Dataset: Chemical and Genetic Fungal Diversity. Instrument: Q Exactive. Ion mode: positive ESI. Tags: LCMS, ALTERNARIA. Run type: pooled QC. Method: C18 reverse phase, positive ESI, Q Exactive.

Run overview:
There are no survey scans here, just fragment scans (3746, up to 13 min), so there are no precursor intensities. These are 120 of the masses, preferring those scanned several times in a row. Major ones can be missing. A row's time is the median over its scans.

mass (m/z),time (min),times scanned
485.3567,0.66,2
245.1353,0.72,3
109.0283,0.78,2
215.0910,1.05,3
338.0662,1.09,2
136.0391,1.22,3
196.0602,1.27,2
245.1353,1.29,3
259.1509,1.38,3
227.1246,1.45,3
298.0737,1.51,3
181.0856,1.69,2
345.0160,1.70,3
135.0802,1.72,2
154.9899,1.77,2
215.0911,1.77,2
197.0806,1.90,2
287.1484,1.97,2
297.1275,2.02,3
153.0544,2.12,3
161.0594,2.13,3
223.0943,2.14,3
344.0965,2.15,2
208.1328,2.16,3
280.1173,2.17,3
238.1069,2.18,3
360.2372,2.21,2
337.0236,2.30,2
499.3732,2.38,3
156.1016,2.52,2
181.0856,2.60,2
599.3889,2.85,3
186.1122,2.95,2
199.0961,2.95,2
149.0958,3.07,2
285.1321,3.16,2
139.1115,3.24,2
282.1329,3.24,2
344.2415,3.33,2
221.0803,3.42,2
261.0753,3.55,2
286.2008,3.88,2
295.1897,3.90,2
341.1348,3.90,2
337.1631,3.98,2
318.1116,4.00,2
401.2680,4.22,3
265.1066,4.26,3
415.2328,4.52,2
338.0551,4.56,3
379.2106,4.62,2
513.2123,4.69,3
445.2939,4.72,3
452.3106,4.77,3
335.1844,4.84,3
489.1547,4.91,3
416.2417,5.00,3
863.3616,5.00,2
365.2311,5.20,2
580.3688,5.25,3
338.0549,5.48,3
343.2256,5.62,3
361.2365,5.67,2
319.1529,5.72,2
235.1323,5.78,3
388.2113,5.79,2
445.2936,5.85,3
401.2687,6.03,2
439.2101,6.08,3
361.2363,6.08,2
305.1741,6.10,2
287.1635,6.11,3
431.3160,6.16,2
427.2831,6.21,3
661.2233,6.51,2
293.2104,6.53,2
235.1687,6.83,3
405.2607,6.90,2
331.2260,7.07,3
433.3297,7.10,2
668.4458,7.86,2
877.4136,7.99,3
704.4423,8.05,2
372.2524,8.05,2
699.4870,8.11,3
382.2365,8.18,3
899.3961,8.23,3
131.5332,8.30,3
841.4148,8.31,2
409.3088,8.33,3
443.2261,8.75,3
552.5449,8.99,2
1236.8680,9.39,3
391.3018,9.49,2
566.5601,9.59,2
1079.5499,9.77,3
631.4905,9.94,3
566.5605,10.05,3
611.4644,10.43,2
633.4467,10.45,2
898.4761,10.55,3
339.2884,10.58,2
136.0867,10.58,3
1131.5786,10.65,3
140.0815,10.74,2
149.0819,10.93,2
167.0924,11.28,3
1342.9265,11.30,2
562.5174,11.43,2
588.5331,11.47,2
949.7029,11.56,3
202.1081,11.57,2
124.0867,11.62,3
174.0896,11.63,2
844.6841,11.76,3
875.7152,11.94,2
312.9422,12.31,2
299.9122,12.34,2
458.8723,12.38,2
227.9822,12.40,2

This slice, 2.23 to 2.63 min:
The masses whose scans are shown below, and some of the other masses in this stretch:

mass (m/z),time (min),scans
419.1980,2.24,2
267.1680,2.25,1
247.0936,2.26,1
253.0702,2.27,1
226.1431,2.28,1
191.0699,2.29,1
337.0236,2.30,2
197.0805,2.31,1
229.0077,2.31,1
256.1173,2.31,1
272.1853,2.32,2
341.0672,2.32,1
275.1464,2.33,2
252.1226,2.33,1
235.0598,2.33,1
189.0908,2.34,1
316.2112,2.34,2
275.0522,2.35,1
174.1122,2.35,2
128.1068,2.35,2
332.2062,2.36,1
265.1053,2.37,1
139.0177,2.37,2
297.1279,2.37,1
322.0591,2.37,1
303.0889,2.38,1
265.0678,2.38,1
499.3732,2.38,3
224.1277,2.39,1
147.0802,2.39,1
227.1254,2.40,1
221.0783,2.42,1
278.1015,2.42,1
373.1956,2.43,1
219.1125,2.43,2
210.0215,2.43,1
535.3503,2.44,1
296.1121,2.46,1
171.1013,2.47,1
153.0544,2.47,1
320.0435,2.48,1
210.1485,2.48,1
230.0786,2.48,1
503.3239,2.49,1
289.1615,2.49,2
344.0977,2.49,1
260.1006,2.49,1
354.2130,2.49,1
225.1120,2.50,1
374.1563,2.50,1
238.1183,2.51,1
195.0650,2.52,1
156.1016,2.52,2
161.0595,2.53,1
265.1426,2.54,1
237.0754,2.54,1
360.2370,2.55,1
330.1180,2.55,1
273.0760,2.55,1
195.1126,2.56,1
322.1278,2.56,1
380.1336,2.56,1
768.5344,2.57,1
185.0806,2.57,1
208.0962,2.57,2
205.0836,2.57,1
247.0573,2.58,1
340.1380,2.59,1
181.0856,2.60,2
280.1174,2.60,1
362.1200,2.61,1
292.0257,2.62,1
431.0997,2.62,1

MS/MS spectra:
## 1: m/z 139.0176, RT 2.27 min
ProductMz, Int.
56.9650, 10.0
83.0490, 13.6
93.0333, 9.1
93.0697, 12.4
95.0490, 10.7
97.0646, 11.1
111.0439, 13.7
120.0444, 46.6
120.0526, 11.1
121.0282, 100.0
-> No annotation.

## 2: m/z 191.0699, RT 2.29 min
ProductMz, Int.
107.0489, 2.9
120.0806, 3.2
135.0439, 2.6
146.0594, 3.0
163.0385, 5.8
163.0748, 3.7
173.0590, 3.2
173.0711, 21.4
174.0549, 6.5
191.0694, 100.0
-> Losses from the precursor: H2O to 173.0590, CO to 163.0748, C2H4 to 163.0385. Small ions: 107.0489 C7H7O+.

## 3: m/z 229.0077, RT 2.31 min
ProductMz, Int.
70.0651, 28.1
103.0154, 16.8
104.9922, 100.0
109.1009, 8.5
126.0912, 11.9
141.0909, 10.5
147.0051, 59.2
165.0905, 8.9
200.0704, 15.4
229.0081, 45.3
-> Not annotated.

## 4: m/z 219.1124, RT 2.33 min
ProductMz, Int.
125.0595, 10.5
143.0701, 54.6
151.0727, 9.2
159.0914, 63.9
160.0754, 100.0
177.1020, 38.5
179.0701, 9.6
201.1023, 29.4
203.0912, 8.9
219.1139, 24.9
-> C12H15N2O2+; most likely C12H14N2O2 as [M+H]+. No structure assigned. Likely class: Indoles and derivatives.

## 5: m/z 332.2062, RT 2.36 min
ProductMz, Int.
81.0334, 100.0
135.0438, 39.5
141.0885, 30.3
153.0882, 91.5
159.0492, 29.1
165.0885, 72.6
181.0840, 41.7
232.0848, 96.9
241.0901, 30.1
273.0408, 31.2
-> Best ion formula, uncertain: C16H30NO6+. A better scan would help confirm this. Some main peaks are unassigned, so the spectrum may be mixed.

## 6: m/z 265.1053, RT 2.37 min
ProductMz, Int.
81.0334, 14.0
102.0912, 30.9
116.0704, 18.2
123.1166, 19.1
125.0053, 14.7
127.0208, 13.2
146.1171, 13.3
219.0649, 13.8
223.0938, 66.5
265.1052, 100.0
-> Losses from the precursor: C2H2O to 223.0938. Small ions: 146.1171 C7H16NO2+, 123.1166 C9H15+, 116.0704 C5H10NO2+, 102.0912 C5H12NO+, 81.0334 C5H5O+.

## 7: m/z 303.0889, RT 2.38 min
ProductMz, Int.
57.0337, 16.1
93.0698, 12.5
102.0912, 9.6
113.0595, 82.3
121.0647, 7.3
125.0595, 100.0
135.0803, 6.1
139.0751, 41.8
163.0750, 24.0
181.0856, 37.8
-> Small ions: 125.0595 C7H9O2+, 113.0595 C6H9O2+, 102.0912 C5H12NO+, 93.0698 C7H9+, 57.0337 C3H5O+.

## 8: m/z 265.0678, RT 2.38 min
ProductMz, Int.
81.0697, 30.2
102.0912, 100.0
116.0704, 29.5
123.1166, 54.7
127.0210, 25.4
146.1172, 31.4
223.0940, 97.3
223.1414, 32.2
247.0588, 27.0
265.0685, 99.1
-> Small ions: 116.0704 C5H10NO2+, 102.0912 C5H12NO+, 81.0697 C6H9+.

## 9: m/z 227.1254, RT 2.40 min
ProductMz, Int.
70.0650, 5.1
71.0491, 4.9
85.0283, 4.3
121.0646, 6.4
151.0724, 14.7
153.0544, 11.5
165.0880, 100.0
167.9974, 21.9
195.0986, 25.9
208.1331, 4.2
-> Losses from the precursor: CH4O to 195.0986. Small ions: 153.0544 C8H9O3+, 70.0650 C4H8N+.

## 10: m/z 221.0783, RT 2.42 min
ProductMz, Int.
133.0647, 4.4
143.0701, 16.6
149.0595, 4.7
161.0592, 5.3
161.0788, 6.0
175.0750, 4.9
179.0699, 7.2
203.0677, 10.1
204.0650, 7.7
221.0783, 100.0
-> C10H14NaO4+; most likely C10H14O4 as [M+Na]+. No structure assigned.

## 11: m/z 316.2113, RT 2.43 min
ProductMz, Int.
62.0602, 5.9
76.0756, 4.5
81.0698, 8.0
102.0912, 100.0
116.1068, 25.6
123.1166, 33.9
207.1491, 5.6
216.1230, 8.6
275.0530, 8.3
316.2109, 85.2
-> Tentatively COC(=O)CCC(=O)OCCN1C(C)(C)CC(O)CC1(C)C or a related isomer (C16H29NO5, [M+H]+).
Possible structures for C16H29NO5 [M+H]+ (probability):
- COC(=O)CCC(=O)OCCN1C(C)(C)CC(O)CC1(C)C: 20%
- C=C(CC(=O)OC)OOCCN1C(C)(C)CC(O)CC1(C)C: 6%
- COC(=O)CCC(=O)OCCN1C(C)(C)CCC(O)C1(C)C: 5%
- COC(=O)CCC(=O)OC1CC(C)(C)N(CCO)C(C)(C)C1 (in silico): 3%
- something else: 66%

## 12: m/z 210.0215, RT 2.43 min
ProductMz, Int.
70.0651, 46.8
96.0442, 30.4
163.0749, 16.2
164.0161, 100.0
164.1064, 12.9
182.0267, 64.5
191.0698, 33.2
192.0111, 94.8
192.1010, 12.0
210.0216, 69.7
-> C9H8NO3S+; most likely C9H7NO3S as [M+H]+. No structure assigned.

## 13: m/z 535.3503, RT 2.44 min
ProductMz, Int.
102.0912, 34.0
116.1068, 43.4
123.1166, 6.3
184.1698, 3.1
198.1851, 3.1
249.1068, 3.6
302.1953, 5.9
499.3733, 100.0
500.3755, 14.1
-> Losses from the precursor: HCl to 499.3733. Small ions: 123.1166 C9H15+, 116.1068 C6H14NO+, 102.0912 C5H12NO+.

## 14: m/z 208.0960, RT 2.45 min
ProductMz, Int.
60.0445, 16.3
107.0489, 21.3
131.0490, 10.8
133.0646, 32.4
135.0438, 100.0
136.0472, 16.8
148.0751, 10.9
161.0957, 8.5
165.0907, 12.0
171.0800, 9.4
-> [M+H]+ of C11H13NO3; best candidate, uncertain: 3-acetamido-3-phenylpropanoic acid, CC(=O)NC(CC(=O)O)c1ccccc1. A better scan would help confirm this.
Possible structures for C11H13NO3 [M+H]+ (probability):
- 3-acetamido-3-phenylpropanoic acid, CC(=O)NC(CC(=O)O)c1ccccc1: 65%
- something else: 35%

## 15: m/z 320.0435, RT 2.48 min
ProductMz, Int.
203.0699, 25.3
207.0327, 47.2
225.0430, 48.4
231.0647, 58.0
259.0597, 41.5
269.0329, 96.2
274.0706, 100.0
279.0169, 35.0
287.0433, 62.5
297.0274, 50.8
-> Unassigned.

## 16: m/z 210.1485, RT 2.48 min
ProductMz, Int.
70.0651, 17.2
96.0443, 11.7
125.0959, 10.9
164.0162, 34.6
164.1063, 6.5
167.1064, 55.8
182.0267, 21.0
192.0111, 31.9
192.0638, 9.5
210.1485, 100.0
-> Best ion formula, uncertain: C12H20NO2+.

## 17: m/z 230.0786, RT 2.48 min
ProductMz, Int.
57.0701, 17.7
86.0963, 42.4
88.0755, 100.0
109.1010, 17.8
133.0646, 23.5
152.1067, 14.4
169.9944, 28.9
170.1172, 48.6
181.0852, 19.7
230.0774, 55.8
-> Best ion formula, uncertain: C11H13NNaO3+.

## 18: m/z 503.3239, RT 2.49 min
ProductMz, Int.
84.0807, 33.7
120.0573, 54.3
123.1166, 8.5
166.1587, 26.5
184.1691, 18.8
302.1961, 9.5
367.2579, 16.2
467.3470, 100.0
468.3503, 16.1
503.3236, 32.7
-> Losses from the precursor: HCl to 467.3470. Small ions: 166.1587 C11H20N+, 123.1166 C9H15+, 84.0807 C5H10N+.

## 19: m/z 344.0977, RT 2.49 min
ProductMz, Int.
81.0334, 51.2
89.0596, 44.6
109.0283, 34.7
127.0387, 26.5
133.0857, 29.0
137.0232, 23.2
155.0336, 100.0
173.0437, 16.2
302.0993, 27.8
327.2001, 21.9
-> C14H18NO9+; most likely C14H14O9 as [M+NH4]+. No structure assigned.

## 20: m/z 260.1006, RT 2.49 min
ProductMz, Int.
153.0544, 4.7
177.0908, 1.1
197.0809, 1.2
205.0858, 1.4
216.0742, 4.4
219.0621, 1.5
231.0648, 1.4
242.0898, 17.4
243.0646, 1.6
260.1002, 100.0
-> Best ion formula, uncertain: C11H15N3NaO3+. This ion alone may not settle the call.

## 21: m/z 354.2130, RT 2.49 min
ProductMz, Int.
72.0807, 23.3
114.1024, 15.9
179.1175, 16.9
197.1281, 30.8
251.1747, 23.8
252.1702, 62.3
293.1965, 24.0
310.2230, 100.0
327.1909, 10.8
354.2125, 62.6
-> Best ion formula, uncertain: C16H28N5O4+.

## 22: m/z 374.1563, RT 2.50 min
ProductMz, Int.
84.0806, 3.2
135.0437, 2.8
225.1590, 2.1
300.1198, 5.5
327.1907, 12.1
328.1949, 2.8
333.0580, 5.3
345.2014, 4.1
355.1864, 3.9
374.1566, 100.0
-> Best ion formula, uncertain: C18H25NNaO6+. A better scan would help confirm this.

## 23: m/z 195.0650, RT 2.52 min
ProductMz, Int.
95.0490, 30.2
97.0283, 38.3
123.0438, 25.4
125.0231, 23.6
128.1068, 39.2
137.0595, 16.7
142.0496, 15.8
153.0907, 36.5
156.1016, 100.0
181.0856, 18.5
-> C10H11O4+; most likely C10H10O4 as [M+H]+. No structure assigned. Some main peaks are unassigned, so the spectrum may be mixed.

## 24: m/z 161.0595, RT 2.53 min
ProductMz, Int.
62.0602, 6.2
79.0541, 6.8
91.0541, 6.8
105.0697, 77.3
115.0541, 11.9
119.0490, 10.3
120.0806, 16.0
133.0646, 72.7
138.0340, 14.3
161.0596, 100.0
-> Ranked ion formulas (unconfirmed): C10H9O2+, score 0.95. Losses from the precursor: CO to 133.0646, C2H2O to 119.0490, CH2O2 to 115.0541. Small ions: 115.0541 C9H7+, 105.0697 C8H9+, 91.0541 C7H7+, 79.0541 C6H7+.

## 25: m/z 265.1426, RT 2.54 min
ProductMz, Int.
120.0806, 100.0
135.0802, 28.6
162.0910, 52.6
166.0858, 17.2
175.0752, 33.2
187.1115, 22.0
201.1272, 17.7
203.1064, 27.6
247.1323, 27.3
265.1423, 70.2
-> Losses from the precursor: H2O to 247.1323, CH2O2 + H2O to 201.1272. Small ions: 135.0802 C9H11O+, 120.0806 C8H10N+.

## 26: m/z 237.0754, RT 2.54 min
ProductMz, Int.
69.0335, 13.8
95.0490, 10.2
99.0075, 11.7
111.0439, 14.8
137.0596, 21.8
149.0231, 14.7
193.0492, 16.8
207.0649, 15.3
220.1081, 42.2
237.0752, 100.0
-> C12H13O5+; most likely C12H12O5 as [M+H]+. No structure assigned.
Possible structures for C12H12O5 [M+H]+ (probability):
- Radicinin, CC=Cc1cc2c(c(=O)o1)C(=O)C(O)C(C)O2: 22%
- something else: 78%

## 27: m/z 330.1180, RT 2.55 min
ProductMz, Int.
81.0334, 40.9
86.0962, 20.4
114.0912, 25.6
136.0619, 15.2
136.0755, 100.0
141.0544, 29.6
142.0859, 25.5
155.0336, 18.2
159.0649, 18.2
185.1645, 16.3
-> Best ion formula, uncertain: C14H20NO8+. A better scan would help confirm this.

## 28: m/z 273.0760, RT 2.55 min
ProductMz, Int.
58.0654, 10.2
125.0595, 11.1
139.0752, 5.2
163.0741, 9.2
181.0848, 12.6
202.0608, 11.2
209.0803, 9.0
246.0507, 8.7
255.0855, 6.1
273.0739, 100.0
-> Best ion formula, uncertain: C15H13O5+. A better scan would help confirm this.

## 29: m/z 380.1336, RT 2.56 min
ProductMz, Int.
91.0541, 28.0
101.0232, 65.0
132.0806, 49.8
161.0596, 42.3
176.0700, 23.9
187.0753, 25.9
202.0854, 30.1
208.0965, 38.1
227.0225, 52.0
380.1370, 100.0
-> Small ions: 132.0806 C9H10N+, 101.0232 C4H5O3+, 91.0541 C7H7+.

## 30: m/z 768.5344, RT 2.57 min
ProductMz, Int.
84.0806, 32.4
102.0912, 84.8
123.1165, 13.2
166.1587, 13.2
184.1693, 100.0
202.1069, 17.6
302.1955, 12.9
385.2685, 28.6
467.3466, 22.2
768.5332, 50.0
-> Small ions: 166.1587 C11H20N+, 123.1165 C9H15+, 102.0912 C5H12NO+, 84.0806 C5H10N+.

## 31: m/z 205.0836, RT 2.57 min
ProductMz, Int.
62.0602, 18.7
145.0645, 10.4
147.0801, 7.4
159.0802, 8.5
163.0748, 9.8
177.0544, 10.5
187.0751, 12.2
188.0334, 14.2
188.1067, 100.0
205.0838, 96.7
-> Best ion formula, uncertain: C10H14NaO3+. A better scan would help confirm this.

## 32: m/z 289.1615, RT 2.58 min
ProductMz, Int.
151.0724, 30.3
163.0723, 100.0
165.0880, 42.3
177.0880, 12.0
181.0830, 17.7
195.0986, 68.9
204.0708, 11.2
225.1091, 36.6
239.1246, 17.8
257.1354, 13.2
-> C10H21N6O4+; most likely C10H20N6O4 as [M+H]+. No structure assigned.

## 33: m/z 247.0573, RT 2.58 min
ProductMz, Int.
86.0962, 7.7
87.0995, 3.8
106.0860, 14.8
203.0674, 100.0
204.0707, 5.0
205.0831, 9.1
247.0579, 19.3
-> Best ion formula, uncertain: C11H12NaO5+.

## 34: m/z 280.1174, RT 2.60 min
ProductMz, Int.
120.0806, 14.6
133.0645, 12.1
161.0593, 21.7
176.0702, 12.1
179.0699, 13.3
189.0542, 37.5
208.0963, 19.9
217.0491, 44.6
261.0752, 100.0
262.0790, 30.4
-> C14H18NO5+; most likely C14H14O5 as [M+NH4]+. No structure assigned.

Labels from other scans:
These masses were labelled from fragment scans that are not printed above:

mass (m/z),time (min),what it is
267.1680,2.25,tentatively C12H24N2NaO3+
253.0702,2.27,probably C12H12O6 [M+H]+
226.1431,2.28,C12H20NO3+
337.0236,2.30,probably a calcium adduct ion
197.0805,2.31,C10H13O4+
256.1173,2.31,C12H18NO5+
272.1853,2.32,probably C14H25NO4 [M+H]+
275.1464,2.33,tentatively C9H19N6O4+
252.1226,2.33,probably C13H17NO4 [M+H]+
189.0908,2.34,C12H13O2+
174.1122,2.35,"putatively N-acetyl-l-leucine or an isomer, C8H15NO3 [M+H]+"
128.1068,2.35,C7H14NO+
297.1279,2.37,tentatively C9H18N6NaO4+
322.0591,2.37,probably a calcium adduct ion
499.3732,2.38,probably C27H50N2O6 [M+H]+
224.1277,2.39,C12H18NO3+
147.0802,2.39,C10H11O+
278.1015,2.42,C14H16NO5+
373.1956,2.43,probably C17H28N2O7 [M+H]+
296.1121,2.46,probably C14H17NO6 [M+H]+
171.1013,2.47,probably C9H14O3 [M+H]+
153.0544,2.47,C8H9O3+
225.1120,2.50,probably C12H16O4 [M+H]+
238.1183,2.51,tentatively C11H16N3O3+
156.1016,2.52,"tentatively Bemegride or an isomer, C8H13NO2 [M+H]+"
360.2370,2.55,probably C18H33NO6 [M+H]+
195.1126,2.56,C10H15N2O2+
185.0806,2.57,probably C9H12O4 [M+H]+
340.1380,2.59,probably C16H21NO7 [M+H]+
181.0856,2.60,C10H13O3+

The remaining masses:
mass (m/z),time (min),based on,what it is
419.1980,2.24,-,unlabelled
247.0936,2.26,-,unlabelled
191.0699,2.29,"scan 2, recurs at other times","unlabelled (perhaps background, or a peak's tail)"
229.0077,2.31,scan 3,unlabelled
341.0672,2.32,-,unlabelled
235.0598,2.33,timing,probably [M+H-H2O]+ of the molecule that gives 253.0702 (C12H12O6)
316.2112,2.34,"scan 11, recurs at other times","tentatively COC(=O)CCC(=O)OCCN1C(C)(C)CC(O)CC1(C)C or an isomer, C16H29NO5 [M+H]+, usually a lab contaminant (perhaps background, or a peak's tail)"
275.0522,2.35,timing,probably [M+Na]+ of the molecule that gives 253.0702 (C12H12O6)
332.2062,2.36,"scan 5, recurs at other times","tentatively C16H30NO6+ (the spectrum may be mixed) (perhaps background, or a peak's tail)"
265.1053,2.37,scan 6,unlabelled
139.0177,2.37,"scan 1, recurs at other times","unlabelled (perhaps background, or a peak's tail)"
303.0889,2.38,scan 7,unlabelled
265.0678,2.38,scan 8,unlabelled
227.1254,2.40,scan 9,unlabelled
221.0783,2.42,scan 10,probably C10H14O4 [M+Na]+
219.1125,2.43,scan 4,probably C12H14N2O2 [M+H]+
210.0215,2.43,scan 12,probably C9H7NO3S [M+H]+
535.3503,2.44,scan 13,unlabelled
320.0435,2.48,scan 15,unlabelled
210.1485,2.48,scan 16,tentatively C12H20NO2+
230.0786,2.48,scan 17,tentatively C11H13NNaO3+
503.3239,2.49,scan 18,unlabelled
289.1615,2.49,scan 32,probably C10H20N6O4 [M+H]+
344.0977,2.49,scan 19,probably C14H14O9 [M+NH4]+
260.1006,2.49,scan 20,tentatively C11H15N3NaO3+
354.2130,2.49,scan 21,tentatively C16H28N5O4+
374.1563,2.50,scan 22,tentatively C18H25NNaO6+
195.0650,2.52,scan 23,probably C10H10O4 [M+H]+ (the spectrum may be mixed)
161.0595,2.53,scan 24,unlabelled
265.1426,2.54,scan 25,unlabelled
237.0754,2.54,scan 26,probably C12H12O5 [M+H]+
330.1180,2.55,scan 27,tentatively C14H20NO8+
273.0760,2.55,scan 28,tentatively C15H13O5+
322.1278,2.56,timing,probably [M+H-H2O]+ of the molecule that gives 340.1380 (C16H21NO7)
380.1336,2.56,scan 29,unlabelled
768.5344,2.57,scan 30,unlabelled
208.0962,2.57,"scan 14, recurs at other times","tentatively 3-acetamido-3-phenylpropanoic acid, C11H13NO3 [M+H]+ (perhaps background, or a peak's tail)"
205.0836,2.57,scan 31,tentatively C10H14NaO3+
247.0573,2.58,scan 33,tentatively C11H12NaO5+
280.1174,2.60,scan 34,probably C14H14O5 [M+NH4]+
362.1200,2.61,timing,probably [M+Na]+ of the molecule that gives 340.1380 (C16H21NO7)
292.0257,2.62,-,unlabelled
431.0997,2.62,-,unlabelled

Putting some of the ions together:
- At 2.27 min, 3 masses probably come from one molecule, C12H12O6: 253.0702 [M+H]+, 275.0522 [M+Na]+ and 235.0598 [M+H-H2O]+.
- At 2.59 min, 3 masses probably come from one molecule, C16H21NO7: 340.1380 [M+H]+, 362.1200 [M+Na]+ and 322.1278 [M+H-H2O]+.